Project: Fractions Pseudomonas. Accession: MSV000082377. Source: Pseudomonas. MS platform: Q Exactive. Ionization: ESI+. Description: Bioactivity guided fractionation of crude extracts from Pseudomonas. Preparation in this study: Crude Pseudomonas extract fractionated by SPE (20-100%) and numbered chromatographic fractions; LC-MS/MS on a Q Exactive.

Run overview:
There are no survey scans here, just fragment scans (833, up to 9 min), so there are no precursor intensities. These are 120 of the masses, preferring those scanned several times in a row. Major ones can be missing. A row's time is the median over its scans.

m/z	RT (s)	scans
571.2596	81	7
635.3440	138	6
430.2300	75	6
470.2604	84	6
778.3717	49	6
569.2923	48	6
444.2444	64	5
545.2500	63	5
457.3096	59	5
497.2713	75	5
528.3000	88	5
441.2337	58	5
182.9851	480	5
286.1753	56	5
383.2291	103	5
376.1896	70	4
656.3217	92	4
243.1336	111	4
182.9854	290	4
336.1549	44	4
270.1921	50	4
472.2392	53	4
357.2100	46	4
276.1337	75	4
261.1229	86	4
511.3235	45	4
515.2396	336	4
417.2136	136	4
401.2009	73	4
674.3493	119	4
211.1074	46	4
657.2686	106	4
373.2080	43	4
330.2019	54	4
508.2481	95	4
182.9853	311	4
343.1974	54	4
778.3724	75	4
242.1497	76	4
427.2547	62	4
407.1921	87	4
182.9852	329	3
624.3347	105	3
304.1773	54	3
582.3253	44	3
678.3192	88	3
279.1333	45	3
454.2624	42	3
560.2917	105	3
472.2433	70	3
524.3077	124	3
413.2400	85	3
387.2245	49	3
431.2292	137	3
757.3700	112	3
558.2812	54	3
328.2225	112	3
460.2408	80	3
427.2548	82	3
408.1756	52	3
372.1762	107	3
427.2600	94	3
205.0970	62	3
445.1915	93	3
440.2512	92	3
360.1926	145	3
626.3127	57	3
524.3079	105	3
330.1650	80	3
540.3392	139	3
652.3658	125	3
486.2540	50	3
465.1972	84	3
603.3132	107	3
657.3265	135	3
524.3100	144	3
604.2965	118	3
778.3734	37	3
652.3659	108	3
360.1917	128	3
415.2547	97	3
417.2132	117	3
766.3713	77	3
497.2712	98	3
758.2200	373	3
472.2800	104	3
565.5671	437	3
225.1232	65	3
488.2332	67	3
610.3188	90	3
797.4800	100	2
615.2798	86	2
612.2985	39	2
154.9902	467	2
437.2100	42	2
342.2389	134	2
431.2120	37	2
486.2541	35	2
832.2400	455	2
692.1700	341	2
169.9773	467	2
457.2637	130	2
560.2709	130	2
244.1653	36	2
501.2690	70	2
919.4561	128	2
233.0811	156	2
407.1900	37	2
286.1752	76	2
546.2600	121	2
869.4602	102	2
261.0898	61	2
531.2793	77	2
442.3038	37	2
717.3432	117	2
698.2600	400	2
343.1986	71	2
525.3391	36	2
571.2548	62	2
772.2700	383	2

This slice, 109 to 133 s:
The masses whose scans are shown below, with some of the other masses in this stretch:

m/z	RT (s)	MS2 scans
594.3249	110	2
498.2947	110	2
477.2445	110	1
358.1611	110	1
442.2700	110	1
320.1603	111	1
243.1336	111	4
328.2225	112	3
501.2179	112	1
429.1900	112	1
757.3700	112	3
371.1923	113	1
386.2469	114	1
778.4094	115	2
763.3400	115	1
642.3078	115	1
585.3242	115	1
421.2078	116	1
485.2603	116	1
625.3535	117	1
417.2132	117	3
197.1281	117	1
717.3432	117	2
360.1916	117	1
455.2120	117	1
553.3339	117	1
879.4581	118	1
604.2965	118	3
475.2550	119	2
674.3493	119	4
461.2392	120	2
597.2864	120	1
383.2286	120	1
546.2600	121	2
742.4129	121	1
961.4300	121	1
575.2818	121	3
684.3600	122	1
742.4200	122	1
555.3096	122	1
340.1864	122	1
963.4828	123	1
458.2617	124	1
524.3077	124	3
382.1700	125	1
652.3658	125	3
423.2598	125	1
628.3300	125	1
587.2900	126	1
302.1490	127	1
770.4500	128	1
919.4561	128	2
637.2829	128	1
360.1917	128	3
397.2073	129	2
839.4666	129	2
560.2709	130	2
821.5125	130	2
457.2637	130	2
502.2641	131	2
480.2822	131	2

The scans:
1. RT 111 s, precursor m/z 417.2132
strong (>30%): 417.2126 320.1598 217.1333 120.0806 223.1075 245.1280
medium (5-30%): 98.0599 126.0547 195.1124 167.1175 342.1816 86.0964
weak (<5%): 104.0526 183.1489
C21H29N4O5+; most likely C21H28N4O5 as [M+H]+. No structure assigned. Class: Polypeptides.
Candidates for C21H28N4O5 [M+H]+, with the chance of each: 16% O=C(O)CNC(=O)C(Cc1ccccc1)NC(=O)C1CCCN1C(=O)C1CCCN1 (in silico) | 84% other
Assigned peaks: m/z 86.0964 C5H12N+ | m/z 98.0599 C5H8NO+ | m/z 120.0806 C8H10N+ | m/z 126.0547 C6H8NO2+ | m/z 167.1175 C9H15N2O+ | m/z 183.1489 C10H19N2O+ | m/z 195.1124 C10H15N2O2+ | m/z 217.1333 C13H17N2O+ | m/z 223.1075 C11H15N2O3+ | m/z 245.1280 C14H17N2O2+ | m/z 320.1598 C16H22N3O4+ (loss of C5H7NO) | m/z 342.1816 C19H24N3O3+ (loss of C2H5NO2) | m/z 417.2126 precursor

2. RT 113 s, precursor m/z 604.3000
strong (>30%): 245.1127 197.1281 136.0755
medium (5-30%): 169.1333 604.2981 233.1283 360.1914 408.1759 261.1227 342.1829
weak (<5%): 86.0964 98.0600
C29H42N5O9+; most likely C29H41N5O9 as [M+H]+. No structure assigned.
Candidates for C29H41N5O9 [M+H]+, with the chance of each: 22% CC(C)C(N)C(=O)N1CCCC1C(=O)NC(Cc1ccc(O)cc1)C(=O)N1CCCC1C(=O)NC(CCC(=O)O)C(=O)O (in silico) | 78% other
Assigned peaks: m/z 86.0964 C5H12N+ | m/z 98.0600 C5H8NO+ | m/z 136.0755 C8H10NO+ | m/z 169.1333 C9H17N2O+ | m/z 197.1281 C10H17N2O2+ | m/z 233.1283 C13H17N2O2+ | m/z 245.1127 C10H17N2O5+ | m/z 261.1227 C14H17N2O3+ | m/z 342.1829 C19H24N3O3+ | m/z 360.1914 C19H26N3O4+ | m/z 408.1759 C19H26N3O7+ | m/z 604.2981 precursor

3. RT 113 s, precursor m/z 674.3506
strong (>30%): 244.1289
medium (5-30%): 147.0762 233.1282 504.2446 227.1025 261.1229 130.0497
C30H49N7NaO9+; most likely C30H49N7O9 as [M+Na]+. No structure assigned. Class: Polypeptides. Another ion of the same compound would help confirm this.
Assigned peaks: m/z 130.0497 C5H8NO3+ | m/z 147.0762 C5H11N2O3+

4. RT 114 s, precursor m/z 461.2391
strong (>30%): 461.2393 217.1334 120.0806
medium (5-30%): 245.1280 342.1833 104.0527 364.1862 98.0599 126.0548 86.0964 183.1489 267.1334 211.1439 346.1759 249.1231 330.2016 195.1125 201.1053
C23H33N4O6+; most likely C23H32N4O6 as [M+H]+. No structure assigned.
Assigned peaks: m/z 86.0964 C5H12N+ | m/z 98.0599 C5H8NO+ | m/z 120.0806 C8H10N+ | m/z 126.0548 C6H8NO2+ | m/z 183.1489 C10H19N2O+ | m/z 195.1125 C10H15N2O2+ | m/z 211.1439 C11H19N2O2+ | m/z 217.1334 C13H17N2O+ | m/z 245.1280 C14H17N2O2+ | m/z 249.1231 C13H17N2O3+ | m/z 267.1334 C13H19N2O4+ | m/z 330.2016 C15H28N3O5+ | m/z 346.1759 C18H24N3O4+ | m/z 364.1862 C18H26N3O5+ (loss of C5H7NO) | m/z 461.2393 precursor

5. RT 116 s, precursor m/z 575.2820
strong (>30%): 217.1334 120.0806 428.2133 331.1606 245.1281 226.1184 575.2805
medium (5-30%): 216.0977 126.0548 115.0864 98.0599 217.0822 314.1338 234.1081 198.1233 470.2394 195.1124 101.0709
Likely NC(=O)CCC(NC(=O)C1CCCN1C(=O)C1CCCN1C(=O)C(N)Cc1ccccc1)C(=O)NC(CO)C(=O)O or a close isomer (C27H38N6O8, [M+H]+).
Assigned peaks: m/z 98.0599 C5H8NO+ | m/z 101.0709 C4H9N2O+ | m/z 115.0864 C5H11N2O+ | m/z 120.0806 C8H10N+ | m/z 126.0548 C6H8NO2+ | m/z 195.1124 C10H15N2O2+ | m/z 198.1233 C9H16N3O2+ | m/z 216.0977 C8H14N3O4+ | m/z 217.1334 C13H17N2O+ | m/z 226.1184 C10H16N3O3+ | m/z 234.1081 C8H16N3O5+ | m/z 245.1281 C14H17N2O2+ | m/z 314.1338 C13H20N3O6+ | m/z 331.1606 C13H23N4O6+ | m/z 428.2133 C18H30N5O7+ | m/z 470.2394 C24H32N5O5+ | m/z 575.2805 precursor

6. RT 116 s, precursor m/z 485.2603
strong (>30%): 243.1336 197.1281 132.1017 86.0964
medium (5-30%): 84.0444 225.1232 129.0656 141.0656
Tentative composition C22H37N4O8+. Class: Carboxylic acids and derivatives.
Assigned peaks: m/z 84.0444 C4H6NO+ | m/z 86.0964 C5H12N+ | m/z 129.0656 C5H9N2O2+ | m/z 132.1017 C6H14NO2+ | m/z 141.0656 C6H9N2O2+ | m/z 197.1281 C10H17N2O2+ | m/z 225.1232 C11H17N2O3+ | m/z 243.1336 C11H19N2O4+

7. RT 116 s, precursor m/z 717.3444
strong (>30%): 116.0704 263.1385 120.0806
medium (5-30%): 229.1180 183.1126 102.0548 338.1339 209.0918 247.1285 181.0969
C34H49N6O11+; most likely C34H48N6O11 as [M+H]+. No structure assigned. A better scan would help confirm this.
Assigned peaks: m/z 102.0548 C4H8NO2+ | m/z 116.0704 C5H10NO2+ | m/z 120.0806 C8H10N+ | m/z 181.0969 C9H13N2O2+ | m/z 183.1126 C9H15N2O2+ | m/z 209.0918 C10H13N2O3+ | m/z 263.1385 C14H19N2O3+ | m/z 338.1339 C15H20N3O6+

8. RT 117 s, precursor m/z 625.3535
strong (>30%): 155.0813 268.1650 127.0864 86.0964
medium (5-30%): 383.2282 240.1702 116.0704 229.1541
Fragments with one fitting formula: 116.0704 C5H10NO2+, 86.0964 C5H12N+.

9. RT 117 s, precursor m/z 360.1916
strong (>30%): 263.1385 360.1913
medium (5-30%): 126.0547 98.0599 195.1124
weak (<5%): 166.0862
[M+H]+ of C19H25N3O4; a weak lead is Pro-Pro-Phe, O=C(O)C(Cc1ccccc1)NC(=O)C1CCCN1C(=O)C1CCCN1 or something close to it.
Assigned peaks: m/z 98.0599 C5H8NO+ | m/z 126.0547 C6H8NO2+ | m/z 166.0862 C9H12NO2+ | m/z 195.1124 C10H15N2O2+ | m/z 263.1385 C14H19N2O3+ (loss of C5H7NO) | m/z 360.1913 precursor

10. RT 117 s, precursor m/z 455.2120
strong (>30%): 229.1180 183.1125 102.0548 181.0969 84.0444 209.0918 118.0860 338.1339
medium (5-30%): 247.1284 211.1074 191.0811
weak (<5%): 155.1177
C20H31N4O8+; most likely C20H32N4O9 as [M+H-H2O]+. No structure assigned. A better scan would help confirm this.
Candidates for C20H32N4O9 [M+H-H2O]+, with the chance of each: 13% CC(C)C(NC(=O)C(CCC(=O)O)NC(=O)C1CCCN1C(=O)C(N)CCC(=O)O)C(=O)O (in silico) | 87% other
Assigned peaks: m/z 84.0444 C4H6NO+ | m/z 102.0548 C4H8NO2+ | m/z 118.0860 C5H12NO2+ | m/z 155.1177 C8H15N2O+ | m/z 181.0969 C9H13N2O2+ | m/z 183.1125 C9H15N2O2+ | m/z 191.0811 C10H11N2O2+ | m/z 209.0918 C10H13N2O3+ | m/z 211.1074 C10H15N2O3+ | m/z 229.1180 C10H17N2O4+ | m/z 247.1284 C10H19N2O5+ | m/z 338.1339 C15H20N3O6+

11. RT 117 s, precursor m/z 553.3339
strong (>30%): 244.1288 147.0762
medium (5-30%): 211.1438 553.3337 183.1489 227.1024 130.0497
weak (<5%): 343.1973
[M+H]+ of C26H44N6O7; a weak lead is CC(C)CC(N)C(=O)N1CCCC1C(=O)NC(C(=O)N1CCCC1C(=O)NC(CCC(N)=O)C(=O)O)C(C)C or something close to it.
Assigned peaks: m/z 130.0497 C5H8NO3+ | m/z 147.0762 C5H11N2O3+ | m/z 183.1489 C10H19N2O+ | m/z 211.1438 C11H19N2O2+ | m/z 244.1288 C10H18N3O4+ | m/z 343.1973 C15H27N4O5+ | m/z 553.3337 precursor

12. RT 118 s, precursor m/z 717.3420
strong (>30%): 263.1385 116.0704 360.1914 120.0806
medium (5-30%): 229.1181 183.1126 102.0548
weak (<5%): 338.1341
Tentative composition C34H49N6O11+.
Assigned peaks: m/z 102.0548 C4H8NO2+ | m/z 116.0704 C5H10NO2+ | m/z 120.0806 C8H10N+ | m/z 183.1126 C9H15N2O2+ | m/z 263.1385 C14H19N2O3+ | m/z 338.1341 C15H20N3O6+ | m/z 360.1914 C19H26N3O4+

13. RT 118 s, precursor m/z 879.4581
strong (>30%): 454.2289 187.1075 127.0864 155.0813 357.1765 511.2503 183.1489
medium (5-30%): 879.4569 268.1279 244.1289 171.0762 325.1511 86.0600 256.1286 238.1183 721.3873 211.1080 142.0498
Tentative composition C39H63N10O13+.
Assigned peaks: m/z 86.0600 C4H8NO+ | m/z 127.0864 C6H11N2O+ | m/z 142.0498 C6H8NO3+ | m/z 155.0813 C7H11N2O2+ | m/z 171.0762 C7H11N2O3+ | m/z 183.1489 C10H19N2O+ | m/z 187.1075 C8H15N2O3+ | m/z 211.1080 C10H15N2O3+ | m/z 238.1183 C11H16N3O3+ | m/z 879.4569 precursor

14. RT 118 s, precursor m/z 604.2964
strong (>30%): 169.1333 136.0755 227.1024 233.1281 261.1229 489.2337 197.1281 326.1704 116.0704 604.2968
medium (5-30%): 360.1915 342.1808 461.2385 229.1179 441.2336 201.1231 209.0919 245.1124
Likely beta-casochemotide-1, CC(C)C(NC(=O)C1CCCN1C(=O)C(N)Cc1ccc(O)cc1)C(=O)NC(CCC(=O)O)C(=O)N1CCCC1C(=O)O or a close isomer (C29H41N5O9, [M+H]+). Class: Polypeptides.
Assigned peaks: m/z 116.0704 C5H10NO2+ | m/z 136.0755 C8H10NO+ | m/z 169.1333 C9H17N2O+ | m/z 197.1281 C10H17N2O2+ | m/z 201.1231 C9H17N2O3+ | m/z 209.0919 C10H13N2O3+ | m/z 227.1024 C10H15N2O4+ | m/z 229.1179 C10H17N2O4+ | m/z 233.1281 C13H17N2O2+ | m/z 245.1124 C10H17N2O5+ | m/z 261.1229 C14H17N2O3+ | m/z 326.1704 C15H24N3O5+ | m/z 342.1808 C19H24N3O3+ | m/z 360.1915 C19H26N3O4+ | m/z 441.2336 C20H33N4O7+ | m/z 461.2385 C23H33N4O6+ | m/z 489.2337 C24H33N4O7+ | m/z 604.2968 precursor

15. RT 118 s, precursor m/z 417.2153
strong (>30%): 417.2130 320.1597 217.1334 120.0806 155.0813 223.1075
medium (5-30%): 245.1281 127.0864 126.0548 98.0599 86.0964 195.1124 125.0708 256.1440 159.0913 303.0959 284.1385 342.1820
C21H29N4O5+; most likely C21H28N4O5 as [M+H]+. No structure assigned. Class: Polypeptides.
Candidates for C21H28N4O5 [M+H]+, with the chance of each: 16% O=C(O)CNC(=O)C(Cc1ccccc1)NC(=O)C1CCCN1C(=O)C1CCCN1 (in silico) | 84% other
Assigned peaks: m/z 86.0964 C5H12N+ | m/z 98.0599 C5H8NO+ | m/z 120.0806 C8H10N+ | m/z 125.0708 C6H9N2O+ | m/z 126.0548 C6H8NO2+ | m/z 127.0864 C6H11N2O+ | m/z 155.0813 C7H11N2O2+ | m/z 159.0913 C10H11N2+ | m/z 195.1124 C10H15N2O2+ | m/z 217.1334 C13H17N2O+ | m/z 223.1075 C11H15N2O3+ | m/z 245.1281 C14H17N2O2+ | m/z 256.1440 C15H18N3O+ | m/z 284.1385 C16H18N3O2+ | m/z 303.0959 C15H15N2O5+ | m/z 320.1597 C16H22N3O4+ (loss of C5H7NO) | m/z 342.1820 C19H24N3O3+ (loss of C2H5NO2) | m/z 417.2130 precursor

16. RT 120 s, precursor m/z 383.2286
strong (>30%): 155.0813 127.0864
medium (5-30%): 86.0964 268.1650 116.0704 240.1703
C18H31N4O5+; most likely C18H30N4O5 as [M+H]+. No structure assigned.
Candidates for C18H30N4O5 [M+H]+, with the chance of each: 18% CCC(C)C(NC(=O)C1CCCN1C(=O)CN)C(=O)N1CCCC1C(=O)O | 8% CC(C)CC(NC(=O)C1CCCN1C(=O)CN)C(=O)N1CCCC1C(=O)O (in silico) | 74% other
Assigned peaks: m/z 86.0964 C5H12N+ | m/z 116.0704 C5H10NO2+ | m/z 127.0864 C6H11N2O+ | m/z 155.0813 C7H11N2O2+ | m/z 240.1703 C12H22N3O2+ | m/z 268.1650 C13H22N3O3+

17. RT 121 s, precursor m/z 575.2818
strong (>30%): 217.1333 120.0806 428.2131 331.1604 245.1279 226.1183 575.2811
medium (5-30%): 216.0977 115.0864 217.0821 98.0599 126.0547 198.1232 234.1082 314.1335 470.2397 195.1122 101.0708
Likely NC(=O)CCC(NC(=O)C1CCCN1C(=O)C1CCCN1C(=O)C(N)Cc1ccccc1)C(=O)NC(CO)C(=O)O or a close isomer (C27H38N6O8, [M+H]+). Class: Polypeptides.
Assigned peaks: m/z 98.0599 C5H8NO+ | m/z 101.0708 C4H9N2O+ | m/z 115.0864 C5H11N2O+ | m/z 120.0806 C8H10N+ | m/z 126.0547 C6H8NO2+ | m/z 195.1122 C10H15N2O2+ | m/z 198.1232 C9H16N3O2+ | m/z 216.0977 C8H14N3O4+ | m/z 217.1333 C13H17N2O+ | m/z 226.1183 C10H16N3O3+ | m/z 234.1082 C8H16N3O5+ | m/z 245.1279 C14H17N2O2+ | m/z 314.1335 C13H20N3O6+ | m/z 331.1604 C13H23N4O6+ | m/z 428.2131 C18H30N5O7+ | m/z 470.2397 C24H32N5O5+ | m/z 575.2811 precursor

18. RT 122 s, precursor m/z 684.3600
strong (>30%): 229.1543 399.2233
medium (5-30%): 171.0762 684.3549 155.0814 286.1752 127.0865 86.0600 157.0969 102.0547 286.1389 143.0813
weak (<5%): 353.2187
Fragments with one fitting formula: 102.0547 C4H8NO2+, 86.0600 C4H8NO+.

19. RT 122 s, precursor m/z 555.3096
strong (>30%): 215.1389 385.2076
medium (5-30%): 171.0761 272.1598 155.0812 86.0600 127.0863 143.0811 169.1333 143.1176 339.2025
C25H43N6O8+; most likely C25H42N6O8 as [M+H]+. No structure assigned.
Assigned peaks: m/z 86.0600 C4H8NO+ | m/z 127.0863 C6H11N2O+ | m/z 143.0811 C6H11N2O2+ | m/z 143.1176 C7H15N2O+ | m/z 155.0812 C7H11N2O2+ | m/z 169.1333 C9H17N2O+ | m/z 171.0761 C7H11N2O3+ | m/z 215.1389 C10H19N2O3+ | m/z 272.1598 C12H22N3O4+ | m/z 385.2076 C17H29N4O6+

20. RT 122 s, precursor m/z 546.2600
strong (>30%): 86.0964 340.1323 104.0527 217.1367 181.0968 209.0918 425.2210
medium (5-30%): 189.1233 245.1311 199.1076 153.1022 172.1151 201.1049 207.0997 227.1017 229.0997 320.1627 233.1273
C23H40N5O8S+; most likely C23H39N5O8S as [M+H]+. No structure assigned. Class: Polypeptides.
Candidates for C23H39N5O8S [M+H]+, with the chance of each: 12% CSCCC(NC(=O)C1CCCN1C(=O)C(N)CCC(=O)O)C(=O)NC(CC(C)C)C(=O)NCC(=O)O (in silico) | 4% CCC(C)C(NC(=O)C(CCSC)NC(=O)C1CCCN1C(=O)C(N)CCC(=O)O)C(=O)NCC(=O)O (in silico) | 84% other
Assigned peaks: m/z 86.0964 C5H12N+ | m/z 104.0527 C4H10NS+ | m/z 153.1022 C8H13N2O+ | m/z 172.1151 C9H18NS+ | m/z 181.0968 C9H13N2O2+ | m/z 189.1233 C8H17N2O3+ | m/z 199.1076 C9H15N2O3+ | m/z 201.1049 C9H17N2OS+ | m/z 209.0918 C10H13N2O3+ | m/z 217.1367 C10H21N2OS+ | m/z 227.1017 C10H15N2O4+ | m/z 233.1273 C13H17N2O2+ | m/z 340.1323 C15H22N3O4S+

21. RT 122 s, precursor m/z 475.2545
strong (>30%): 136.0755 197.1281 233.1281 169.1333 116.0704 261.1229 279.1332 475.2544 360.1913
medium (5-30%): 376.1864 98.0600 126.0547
C24H35N4O6+; most likely C24H34N4O6 as [M+H]+. No structure assigned. Class: Polypeptides.
Candidates for C24H34N4O6 [M+H]+, with the chance of each: 23% CC(C)C(N)C(=O)N1CCCC1C(=O)NC(Cc1ccc(O)cc1)C(=O)N1CCCC1C(=O)O (in silico) | 77% other
Assigned peaks: m/z 98.0600 C5H8NO+ | m/z 116.0704 C5H10NO2+ | m/z 126.0547 C6H8NO2+ | m/z 136.0755 C8H10NO+ | m/z 169.1333 C9H17N2O+ | m/z 197.1281 C10H17N2O2+ | m/z 233.1281 C13H17N2O2+ | m/z 261.1229 C14H17N2O3+ | m/z 279.1332 C14H19N2O4+ | m/z 360.1913 C19H26N3O4+ | m/z 376.1864 C19H26N3O5+ (loss of C5H9NO) | m/z 475.2544 precursor

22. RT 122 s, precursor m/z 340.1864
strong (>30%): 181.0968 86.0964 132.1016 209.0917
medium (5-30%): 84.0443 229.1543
C16H26N3O5+; most likely C16H25N3O5 as [M+H]+. No structure assigned.
Candidates for C16H25N3O5 [M+H]+, with the chance of each: 8% CC(C)CC(NC(=O)C1CCCN1C(=O)C1CCC(=O)N1)C(=O)O (in silico) | 6% CCC(C)C(NC(=O)C1CCCN1C(=O)C1CCC(=O)N1)C(=O)O (in silico) | 86% other
Assigned peaks: m/z 84.0443 C4H6NO+ | m/z 86.0964 C5H12N+ | m/z 132.1016 C6H14NO2+ | m/z 181.0968 C9H13N2O2+ | m/z 209.0917 C10H13N2O3+ | m/z 229.1543 C11H21N2O3+

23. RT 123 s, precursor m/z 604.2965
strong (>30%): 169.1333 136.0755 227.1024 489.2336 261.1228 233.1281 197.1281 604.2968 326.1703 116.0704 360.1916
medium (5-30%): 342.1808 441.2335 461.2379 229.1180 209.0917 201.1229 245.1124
Likely beta-casochemotide-1, CC(C)C(NC(=O)C1CCCN1C(=O)C(N)Cc1ccc(O)cc1)C(=O)NC(CCC(=O)O)C(=O)N1CCCC1C(=O)O or a close isomer (C29H41N5O9, [M+H]+).
Assigned peaks: m/z 116.0704 C5H10NO2+ | m/z 136.0755 C8H10NO+ | m/z 169.1333 C9H17N2O+ | m/z 197.1281 C10H17N2O2+ | m/z 201.1229 C9H17N2O3+ | m/z 209.0917 C10H13N2O3+ | m/z 227.1024 C10H15N2O4+ | m/z 229.1180 C10H17N2O4+ | m/z 233.1281 C13H17N2O2+ | m/z 245.1124 C10H17N2O5+ | m/z 261.1228 C14H17N2O3+ | m/z 326.1703 C15H24N3O5+ | m/z 342.1808 C19H24N3O3+ | m/z 360.1916 C19H26N3O4+ | m/z 441.2335 C20H33N4O7+ | m/z 461.2379 C23H33N4O6+ | m/z 489.2336 C24H33N4O7+ | m/z 604.2968 precursor

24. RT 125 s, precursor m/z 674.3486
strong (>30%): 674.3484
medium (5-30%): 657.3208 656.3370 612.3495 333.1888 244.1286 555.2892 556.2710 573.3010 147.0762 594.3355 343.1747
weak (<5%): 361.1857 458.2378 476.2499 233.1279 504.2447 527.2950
Tentative composition C30H49N7NaO9+.
Assigned peaks: m/z 147.0762 C5H11N2O3+ | m/z 612.3495 C29H47N7NaO6+ (loss of CH2O3) | m/z 656.3370 C30H47N7NaO8+ (loss of H2O) | m/z 657.3208 C30H46N6NaO9+ (loss of NH3) | m/z 674.3484 precursor

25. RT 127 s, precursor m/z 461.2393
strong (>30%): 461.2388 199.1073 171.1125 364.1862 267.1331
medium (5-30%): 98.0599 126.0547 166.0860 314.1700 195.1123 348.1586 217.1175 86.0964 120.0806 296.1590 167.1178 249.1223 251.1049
C23H33N4O6+; most likely C23H32N4O6 as [M+H]+. No structure assigned.
Candidates for C23H32N4O6 [M+H]+, with the chance of each: 23% CC(O)C(NC(=O)C1CCCN1C(=O)C1CCCN1)C(=O)NC(Cc1ccccc1)C(=O)O (in silico) | 77% other
Assigned peaks: m/z 86.0964 C5H12N+ | m/z 98.0599 C5H8NO+ | m/z 120.0806 C8H10N+ | m/z 126.0547 C6H8NO2+ | m/z 166.0860 C9H12NO2+ | m/z 167.1178 C9H15N2O+ | m/z 171.1125 C8H15N2O2+ | m/z 195.1123 C10H15N2O2+ | m/z 199.1073 C9H15N2O3+ | m/z 217.1175 C9H17N2O4+ | m/z 249.1223 C13H17N2O3+ | m/z 267.1331 C13H19N2O4+ | m/z 296.1590 C14H22N3O4+ | m/z 314.1700 C14H24N3O5+ | m/z 348.1586 C22H22NO3+ | m/z 364.1862 C18H26N3O5+ (loss of C5H7NO) | m/z 461.2388 precursor

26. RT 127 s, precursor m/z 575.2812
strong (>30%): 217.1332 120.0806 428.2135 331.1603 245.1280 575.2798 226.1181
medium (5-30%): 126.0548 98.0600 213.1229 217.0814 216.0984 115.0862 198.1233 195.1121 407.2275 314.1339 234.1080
Likely NC(=O)CCC(NC(=O)C1CCCN1C(=O)C1CCCN1C(=O)C(N)Cc1ccccc1)C(=O)NC(CO)C(=O)O or a close isomer (C27H38N6O8, [M+H]+). Class: Polypeptides.
Assigned peaks: m/z 98.0600 C5H8NO+ | m/z 115.0862 C5H11N2O+ | m/z 120.0806 C8H10N+ | m/z 126.0548 C6H8NO2+ | m/z 195.1121 C10H15N2O2+ | m/z 198.1233 C9H16N3O2+ | m/z 213.1229 C10H17N2O3+ | m/z 216.0984 C8H14N3O4+ | m/z 217.1332 C13H17N2O+ | m/z 226.1181 C10H16N3O3+ | m/z 234.1080 C8H16N3O5+ | m/z 245.1280 C14H17N2O2+ | m/z 314.1339 C13H20N3O6+ | m/z 331.1603 C13H23N4O6+ | m/z 428.2135 C18H30N5O7+ | m/z 575.2798 precursor

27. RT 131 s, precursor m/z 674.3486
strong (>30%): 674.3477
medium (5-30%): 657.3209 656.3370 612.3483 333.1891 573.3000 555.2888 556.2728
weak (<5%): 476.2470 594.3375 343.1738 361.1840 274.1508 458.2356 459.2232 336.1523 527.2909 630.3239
Tentative composition C30H49N7NaO9+.
Assigned peaks: m/z 612.3483 C29H47N7NaO6+ (loss of CH2O3) | m/z 656.3370 C30H47N7NaO8+ (loss of H2O) | m/z 657.3209 C30H46N6NaO9+ (loss of NH3) | m/z 674.3477 precursor

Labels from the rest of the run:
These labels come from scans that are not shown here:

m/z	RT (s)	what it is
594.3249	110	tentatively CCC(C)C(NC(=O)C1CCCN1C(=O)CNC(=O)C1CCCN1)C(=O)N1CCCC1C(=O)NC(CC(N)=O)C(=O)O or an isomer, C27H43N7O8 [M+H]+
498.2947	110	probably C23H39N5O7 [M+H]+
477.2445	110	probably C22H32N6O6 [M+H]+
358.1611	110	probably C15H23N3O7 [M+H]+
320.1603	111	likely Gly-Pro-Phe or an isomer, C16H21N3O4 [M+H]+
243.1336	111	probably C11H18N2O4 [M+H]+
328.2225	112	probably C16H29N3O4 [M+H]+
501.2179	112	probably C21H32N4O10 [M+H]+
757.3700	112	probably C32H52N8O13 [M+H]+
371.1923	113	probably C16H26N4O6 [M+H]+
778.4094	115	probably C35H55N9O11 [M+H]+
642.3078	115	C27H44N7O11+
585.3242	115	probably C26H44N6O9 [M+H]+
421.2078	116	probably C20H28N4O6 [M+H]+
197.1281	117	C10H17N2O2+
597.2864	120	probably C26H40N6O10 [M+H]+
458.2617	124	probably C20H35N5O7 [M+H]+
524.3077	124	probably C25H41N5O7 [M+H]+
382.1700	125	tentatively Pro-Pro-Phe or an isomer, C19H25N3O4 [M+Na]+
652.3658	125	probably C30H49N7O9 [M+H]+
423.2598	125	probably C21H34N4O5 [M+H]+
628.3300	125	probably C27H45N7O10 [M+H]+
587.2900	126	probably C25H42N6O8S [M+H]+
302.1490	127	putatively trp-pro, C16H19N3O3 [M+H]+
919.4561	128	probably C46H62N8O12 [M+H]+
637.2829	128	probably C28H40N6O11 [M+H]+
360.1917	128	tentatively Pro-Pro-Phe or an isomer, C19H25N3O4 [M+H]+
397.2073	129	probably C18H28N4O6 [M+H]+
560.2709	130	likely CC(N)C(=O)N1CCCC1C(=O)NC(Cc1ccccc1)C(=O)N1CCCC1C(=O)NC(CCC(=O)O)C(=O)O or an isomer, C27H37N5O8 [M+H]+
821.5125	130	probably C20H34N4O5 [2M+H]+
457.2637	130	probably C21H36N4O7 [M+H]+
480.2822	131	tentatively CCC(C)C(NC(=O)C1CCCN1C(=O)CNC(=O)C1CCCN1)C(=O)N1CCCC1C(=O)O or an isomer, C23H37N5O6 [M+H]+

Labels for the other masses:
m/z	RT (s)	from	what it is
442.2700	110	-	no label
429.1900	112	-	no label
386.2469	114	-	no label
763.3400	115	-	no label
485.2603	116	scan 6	tentatively C22H37N4O8+
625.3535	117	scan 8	no label
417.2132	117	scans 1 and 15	probably C21H28N4O5 [M+H]+
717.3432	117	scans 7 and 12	probably C34H48N6O11 [M+H]+
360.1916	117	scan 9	tentatively Pro-Pro-Phe or an isomer, C19H25N3O4 [M+H]+
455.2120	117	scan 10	probably C20H32N4O9 [M+H-H2O]+
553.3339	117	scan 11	tentatively CC(C)CC(N)C(=O)N1CCCC1C(=O)NC(C(=O)N1CCCC1C(=O)NC(CCC(N)=O)C(=O)O)C(C)C or an isomer, C26H44N6O7 [M+H]+
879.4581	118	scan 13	tentatively C39H63N10O13+
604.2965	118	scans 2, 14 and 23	likely beta-casochemotide-1 or an isomer, C29H41N5O9 [M+H]+
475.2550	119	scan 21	probably C24H34N4O6 [M+H]+
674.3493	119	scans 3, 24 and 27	probably C30H49N7O9 [M+Na]+
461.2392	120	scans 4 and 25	probably C23H32N4O6 [M+H]+
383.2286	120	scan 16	probably C18H30N4O5 [M+H]+
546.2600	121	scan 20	probably C23H39N5O8S [M+H]+
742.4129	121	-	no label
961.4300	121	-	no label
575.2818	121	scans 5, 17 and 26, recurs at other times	likely NC(=O)CCC(NC(=O)C1CCCN1C(=O)C1CCCN1C(=O)C(N)Cc1ccccc1)C(=O)NC(CO)C(=O)O or an isomer, C27H38N6O8 [M+H]+ (perhaps background, or a peak's tail)
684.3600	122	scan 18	no label
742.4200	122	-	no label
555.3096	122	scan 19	probably C25H42N6O8 [M+H]+
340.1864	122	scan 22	probably C16H25N3O5 [M+H]+
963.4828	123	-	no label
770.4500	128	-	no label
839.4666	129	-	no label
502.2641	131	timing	probably [M+Na]+ of the molecule that gives 480.2822 (C23H37N5O6)

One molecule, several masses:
- At 131 s, 2 masses probably come from one molecule, tentatively CCC(C)C(NC(=O)C1CCCN1C(=O)CNC(=O)C1CCCN1)C(=O)N1CCCC1C(=O)O or an isomer (C23H37N5O6): 480.2822 [M+H]+ and 502.2641 [M+Na]+.